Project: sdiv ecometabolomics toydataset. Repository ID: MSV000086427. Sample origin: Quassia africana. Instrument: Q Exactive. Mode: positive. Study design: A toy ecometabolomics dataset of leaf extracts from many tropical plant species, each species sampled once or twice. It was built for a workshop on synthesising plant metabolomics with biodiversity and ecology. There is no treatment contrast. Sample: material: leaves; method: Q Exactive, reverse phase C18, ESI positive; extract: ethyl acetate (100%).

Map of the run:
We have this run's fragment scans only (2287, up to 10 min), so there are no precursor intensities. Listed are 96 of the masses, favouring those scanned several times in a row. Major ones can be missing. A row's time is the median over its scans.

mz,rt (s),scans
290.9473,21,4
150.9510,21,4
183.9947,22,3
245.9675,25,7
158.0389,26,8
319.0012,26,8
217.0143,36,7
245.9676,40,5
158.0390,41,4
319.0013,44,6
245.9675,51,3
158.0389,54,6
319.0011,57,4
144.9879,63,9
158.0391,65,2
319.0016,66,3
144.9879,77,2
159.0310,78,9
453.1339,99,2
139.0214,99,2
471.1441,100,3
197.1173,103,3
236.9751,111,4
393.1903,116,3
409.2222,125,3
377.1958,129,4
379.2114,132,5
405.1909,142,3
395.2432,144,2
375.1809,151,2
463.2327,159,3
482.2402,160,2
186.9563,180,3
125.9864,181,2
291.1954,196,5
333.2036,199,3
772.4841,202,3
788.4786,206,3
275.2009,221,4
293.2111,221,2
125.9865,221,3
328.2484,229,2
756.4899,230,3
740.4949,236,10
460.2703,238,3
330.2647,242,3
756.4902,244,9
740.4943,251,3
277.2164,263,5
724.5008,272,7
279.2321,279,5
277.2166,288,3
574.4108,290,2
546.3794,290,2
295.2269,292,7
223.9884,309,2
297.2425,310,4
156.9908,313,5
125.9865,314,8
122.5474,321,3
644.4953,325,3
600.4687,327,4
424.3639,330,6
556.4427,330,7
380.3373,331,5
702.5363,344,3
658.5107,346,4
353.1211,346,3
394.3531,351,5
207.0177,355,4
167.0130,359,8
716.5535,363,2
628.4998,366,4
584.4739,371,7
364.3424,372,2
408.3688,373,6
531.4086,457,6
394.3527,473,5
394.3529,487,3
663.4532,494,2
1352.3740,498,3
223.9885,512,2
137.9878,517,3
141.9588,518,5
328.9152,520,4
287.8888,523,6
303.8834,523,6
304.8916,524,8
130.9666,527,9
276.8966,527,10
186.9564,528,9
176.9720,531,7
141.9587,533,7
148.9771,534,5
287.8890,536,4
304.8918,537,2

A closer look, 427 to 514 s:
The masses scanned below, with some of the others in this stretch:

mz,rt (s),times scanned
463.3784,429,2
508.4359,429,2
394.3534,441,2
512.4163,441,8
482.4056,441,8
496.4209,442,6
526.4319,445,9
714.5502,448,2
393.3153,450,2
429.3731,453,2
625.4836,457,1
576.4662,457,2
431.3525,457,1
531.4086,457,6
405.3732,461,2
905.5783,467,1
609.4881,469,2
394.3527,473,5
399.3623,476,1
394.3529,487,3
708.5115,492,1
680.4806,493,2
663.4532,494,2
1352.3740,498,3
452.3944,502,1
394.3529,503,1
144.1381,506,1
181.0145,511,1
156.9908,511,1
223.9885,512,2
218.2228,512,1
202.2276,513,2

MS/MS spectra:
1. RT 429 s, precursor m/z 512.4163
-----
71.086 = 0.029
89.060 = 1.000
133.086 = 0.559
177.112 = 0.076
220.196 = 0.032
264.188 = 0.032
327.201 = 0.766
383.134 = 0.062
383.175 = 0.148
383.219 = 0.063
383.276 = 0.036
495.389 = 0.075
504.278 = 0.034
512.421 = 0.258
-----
C26H58NO8+; most likely C26H54O8 as [M+NH4]+. No structure assigned.
Peak assignments: m/z 89.060 C4H9O2+ | m/z 133.086 C6H13O3+ | m/z 177.112 C8H17O4+ | m/z 327.201 C14H31O8+ | m/z 512.421 C26H58NO8+ precursor

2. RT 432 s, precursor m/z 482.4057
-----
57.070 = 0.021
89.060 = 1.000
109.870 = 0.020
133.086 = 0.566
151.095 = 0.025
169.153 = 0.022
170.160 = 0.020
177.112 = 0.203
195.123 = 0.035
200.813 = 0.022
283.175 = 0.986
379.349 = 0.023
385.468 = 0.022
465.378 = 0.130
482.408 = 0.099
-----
C25H56NO7+; most likely C25H52O7 as [M+NH4]+. No structure assigned. Class: Organooxygen compounds.
Structure candidates for C25H52O7 [M+NH4]+, most likely first: CCCCCCCCCCCCCOCCOCCOCCOCCOCCOCCO (0.28) | CCCCCCCCCCCC(C)OCCOCCOCCOCCOCCOCCO (in silico) (0.06) | not listed (0.66)
Peak assignments: m/z 465.378 C25H53O7+ | m/z 482.408 C25H56NO7+ precursor

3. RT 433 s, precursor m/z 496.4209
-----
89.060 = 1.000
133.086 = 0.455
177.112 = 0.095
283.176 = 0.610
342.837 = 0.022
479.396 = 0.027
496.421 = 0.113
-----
C26H58NO7+; most likely C26H54O7 as [M+NH4]+. No structure assigned. Class: Organooxygen compounds.
Peak assignments: m/z 283.176 C12H27O7+ | m/z 496.421 C26H58NO7+ precursor

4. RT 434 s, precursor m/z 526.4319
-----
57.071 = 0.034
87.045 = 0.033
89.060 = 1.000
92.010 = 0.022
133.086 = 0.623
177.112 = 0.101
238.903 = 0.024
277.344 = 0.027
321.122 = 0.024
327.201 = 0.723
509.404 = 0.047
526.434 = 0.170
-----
C27H60NO8+; most likely C27H56O8 as [M+NH4]+. No structure assigned. Class: Organooxygen compounds.
Structure candidates for C27H56O8 [M+NH4]+, most likely first: CCCCCCCCCCCCCOCCOCCOCCOCCOCCOCCOCCO (0.19) | CCCCCCCCCCCC(C)OCCOCCOCCOCCOCCOCCOCCO (in silico) (0.10) | not listed (0.71)
Peak assignments: m/z 327.201 C14H31O8+ | m/z 526.434 C27H60NO8+ precursor

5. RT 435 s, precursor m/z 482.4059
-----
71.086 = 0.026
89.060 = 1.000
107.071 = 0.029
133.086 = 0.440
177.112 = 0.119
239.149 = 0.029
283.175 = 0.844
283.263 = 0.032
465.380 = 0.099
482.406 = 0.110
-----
C25H56NO7+; most likely C25H52O7 as [M+NH4]+. No structure assigned. Class: Organooxygen compounds.
Structure candidates for C25H52O7 [M+NH4]+, most likely first: CCCCCCCCCCCCCOCCOCCOCCOCCOCCOCCO (0.28) | CCCCCCCCCCCC(C)OCCOCCOCCOCCOCCOCCO (in silico) (0.06) | not listed (0.66)
Peak assignments: m/z 283.175 C12H27O7+ | m/z 465.380 C25H53O7+ | m/z 482.406 C25H56NO7+ precursor

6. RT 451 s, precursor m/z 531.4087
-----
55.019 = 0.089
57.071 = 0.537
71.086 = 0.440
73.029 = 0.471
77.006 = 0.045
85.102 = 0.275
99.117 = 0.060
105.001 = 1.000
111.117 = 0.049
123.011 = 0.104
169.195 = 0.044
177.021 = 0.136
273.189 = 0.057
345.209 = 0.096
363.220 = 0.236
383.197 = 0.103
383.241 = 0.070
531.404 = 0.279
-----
[M+H]+ of C30H58O5S; probably CCCCCCCCCCCCOC(=O)CCSCCC(=O)OCCCCCCC(O)CCCCC or a near isomer. Class: Carboxylic acids and derivatives.
Peak assignments: m/z 55.019 C3H3O+ | m/z 57.071 C4H9+ | m/z 71.086 C5H11+ | m/z 73.029 C3H5O2+ | m/z 77.006 C2H5OS+ | m/z 85.102 C6H13+ | m/z 99.117 C7H15+ | m/z 105.001 C3H5O2S+ | m/z 111.117 C8H15+ | m/z 123.011 C3H7O3S+ | m/z 169.195 C12H25+ | m/z 177.021 C6H9O4S+ | m/z 273.189 C15H29O2S+ | m/z 345.209 C18H33O4S+ | m/z 363.220 C18H35O5S+ | m/z 531.404 C30H59O5S+ precursor

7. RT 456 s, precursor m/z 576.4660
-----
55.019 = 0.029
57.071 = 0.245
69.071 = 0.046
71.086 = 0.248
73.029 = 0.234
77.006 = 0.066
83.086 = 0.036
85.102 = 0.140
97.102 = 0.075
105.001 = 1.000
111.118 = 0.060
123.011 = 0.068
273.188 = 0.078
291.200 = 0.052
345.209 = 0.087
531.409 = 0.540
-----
C32H66NO5S+; most likely C32H62O5S as [M+NH4]+. No structure assigned. Class: Carboxylic acids and derivatives.
Structure candidates for C32H62O5S [M+NH4]+, most likely first: CCCCCCCCCCCCCCOC(=O)CCS(=O)CCC(=O)OCCCCCCCCCCCC (in silico) (0.20) | not listed (0.80)
Peak assignments: m/z 57.071 C4H9+ | m/z 69.071 C5H9+ | m/z 71.086 C5H11+ | m/z 73.029 C3H5O2+ | m/z 77.006 C2H5OS+ | m/z 85.102 C6H13+ | m/z 97.102 C7H13+ | m/z 105.001 C3H5O2S+ | m/z 111.118 C8H15+ | m/z 123.011 C3H7O3S+ | m/z 273.188 C15H29O2S+ | m/z 291.200 C15H31O3S+ | m/z 531.409 C30H59O5S+

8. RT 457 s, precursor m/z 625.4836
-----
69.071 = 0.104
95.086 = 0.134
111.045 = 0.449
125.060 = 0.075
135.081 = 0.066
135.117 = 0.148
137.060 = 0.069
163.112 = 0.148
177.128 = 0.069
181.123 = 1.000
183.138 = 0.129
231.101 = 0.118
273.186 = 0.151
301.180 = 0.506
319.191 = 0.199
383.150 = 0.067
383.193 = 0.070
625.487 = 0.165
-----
Tentative composition C40H65O5+.
Peak assignments: m/z 69.071 C5H9+ | m/z 95.086 C7H11+ | m/z 111.045 C6H7O2+ | m/z 125.060 C7H9O2+ | m/z 135.081 C9H11O+ | m/z 135.117 C10H15+ | m/z 137.060 C8H9O2+ | m/z 163.112 C11H15O+ | m/z 177.128 C12H17O+ | m/z 181.123 C11H17O2+ | m/z 183.138 C11H19O2+ | m/z 231.101 C14H15O3+ | m/z 273.186 C18H25O2+ | m/z 301.180 C19H25O3+ | m/z 319.191 C19H27O4+ | m/z 625.487 C40H65O5+ precursor

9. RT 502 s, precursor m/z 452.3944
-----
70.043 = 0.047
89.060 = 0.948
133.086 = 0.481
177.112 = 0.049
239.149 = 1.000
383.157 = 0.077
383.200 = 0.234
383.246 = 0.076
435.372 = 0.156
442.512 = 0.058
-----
[M+NH4]+ of C24H50O6; probably CCCCCCCCCCCCCCOCCOCCOCCOCCOCCO or a near isomer. Class: Organooxygen compounds.
Peak assignments: m/z 239.149 C10H23O6+

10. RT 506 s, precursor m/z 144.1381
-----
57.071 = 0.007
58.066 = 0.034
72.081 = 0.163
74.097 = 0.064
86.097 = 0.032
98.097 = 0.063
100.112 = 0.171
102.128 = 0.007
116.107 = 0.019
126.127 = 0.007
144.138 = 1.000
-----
C8H18NO+; most likely C8H17NO as [M+H]+. No structure assigned.
Structure candidates for C8H17NO [M+H]+, most likely first: 3-(diethylamino)butan-2-one, CCN(CC)C(C)C(C)=O (0.26) | not listed (0.74)
Peak assignments: m/z 57.071 C4H9+ | m/z 58.066 C3H8N+ | m/z 72.081 C4H10N+ | m/z 74.097 C4H12N+ | m/z 86.097 C5H12N+ | m/z 98.097 C6H12N+ | m/z 100.112 C6H14N+ | m/z 116.107 C6H14NO+ | m/z 126.127 C8H16N+ | m/z 144.138 C8H18NO+ precursor

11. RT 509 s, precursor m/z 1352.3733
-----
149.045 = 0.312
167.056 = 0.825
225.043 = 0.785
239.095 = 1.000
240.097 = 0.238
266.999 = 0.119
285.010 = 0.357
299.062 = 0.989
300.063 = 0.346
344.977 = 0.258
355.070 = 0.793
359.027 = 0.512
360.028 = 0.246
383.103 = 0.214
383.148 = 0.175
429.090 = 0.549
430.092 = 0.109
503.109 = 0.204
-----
Reads as siloxane background ion.

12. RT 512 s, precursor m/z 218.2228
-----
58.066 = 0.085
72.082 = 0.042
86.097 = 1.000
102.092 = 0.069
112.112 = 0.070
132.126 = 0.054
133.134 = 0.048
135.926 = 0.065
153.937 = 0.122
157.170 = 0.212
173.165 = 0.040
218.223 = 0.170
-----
C11H28N3O+; most likely C11H27N3O as [M+H]+. No structure assigned. Class: Organonitrogen compounds.
Peak assignments: m/z 58.066 C3H8N+ | m/z 72.082 C4H10N+ | m/z 86.097 C5H12N+ | m/z 102.092 C5H12NO+ | m/z 112.112 C7H14N+ | m/z 133.134 C6H17N2O+ | m/z 157.170 C9H21N2+ | m/z 173.165 C9H21N2O+ | m/z 218.223 C11H28N3O+ precursor

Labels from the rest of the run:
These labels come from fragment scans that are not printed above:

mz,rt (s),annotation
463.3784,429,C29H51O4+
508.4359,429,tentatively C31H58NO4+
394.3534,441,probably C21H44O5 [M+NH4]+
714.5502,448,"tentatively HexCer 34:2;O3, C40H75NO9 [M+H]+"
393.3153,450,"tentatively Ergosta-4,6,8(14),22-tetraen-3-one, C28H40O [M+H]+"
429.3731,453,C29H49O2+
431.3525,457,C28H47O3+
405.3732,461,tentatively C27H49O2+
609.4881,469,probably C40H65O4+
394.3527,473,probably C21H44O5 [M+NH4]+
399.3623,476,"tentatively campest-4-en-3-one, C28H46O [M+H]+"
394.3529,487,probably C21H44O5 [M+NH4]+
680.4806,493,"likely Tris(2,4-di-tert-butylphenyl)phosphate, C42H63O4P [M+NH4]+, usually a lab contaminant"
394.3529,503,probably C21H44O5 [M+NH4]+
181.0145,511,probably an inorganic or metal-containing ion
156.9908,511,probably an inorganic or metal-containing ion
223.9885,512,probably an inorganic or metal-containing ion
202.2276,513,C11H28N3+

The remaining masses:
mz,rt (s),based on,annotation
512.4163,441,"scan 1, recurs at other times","probably C26H54O8 [M+NH4]+ (perhaps background, or a peak's tail)"
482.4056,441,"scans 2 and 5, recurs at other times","probably C25H52O7 [M+NH4]+ (perhaps background, or a peak's tail)"
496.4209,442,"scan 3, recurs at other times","probably C26H54O7 [M+NH4]+ (perhaps background, or a peak's tail)"
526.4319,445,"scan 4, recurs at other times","probably C27H56O8 [M+NH4]+ (perhaps background, or a peak's tail)"
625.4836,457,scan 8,tentatively C40H65O5+
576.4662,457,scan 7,probably C32H62O5S [M+NH4]+
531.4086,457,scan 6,"likely CCCCCCCCCCCCOC(=O)CCSCCC(=O)OCCCCCCC(O)CCCCC or an isomer, C30H58O5S [M+H]+, usually a lab contaminant"
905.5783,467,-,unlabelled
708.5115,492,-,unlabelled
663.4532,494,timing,"probably [M+H]+ of the molecule that gives 680.4806 (likely Tris(2,4-di-tert-butylphenyl)phosphate), usually a lab contaminant"
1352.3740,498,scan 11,probably a siloxane background ion
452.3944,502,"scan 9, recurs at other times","likely CCCCCCCCCCCCCCOCCOCCOCCOCCOCCO or an isomer, C24H50O6 [M+NH4]+, usually a lab contaminant (perhaps background, or a peak's tail)"
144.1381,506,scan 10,probably C8H17NO [M+H]+
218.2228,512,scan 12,probably C11H27N3O [M+H]+

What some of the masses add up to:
- At 493 s, 2 masses probably come from one molecule, likely Tris(2,4-di-tert-butylphenyl)phosphate (C42H63O4P), usually a lab contaminant: 680.4806 [M+NH4]+ and 663.4532 [M+H]+.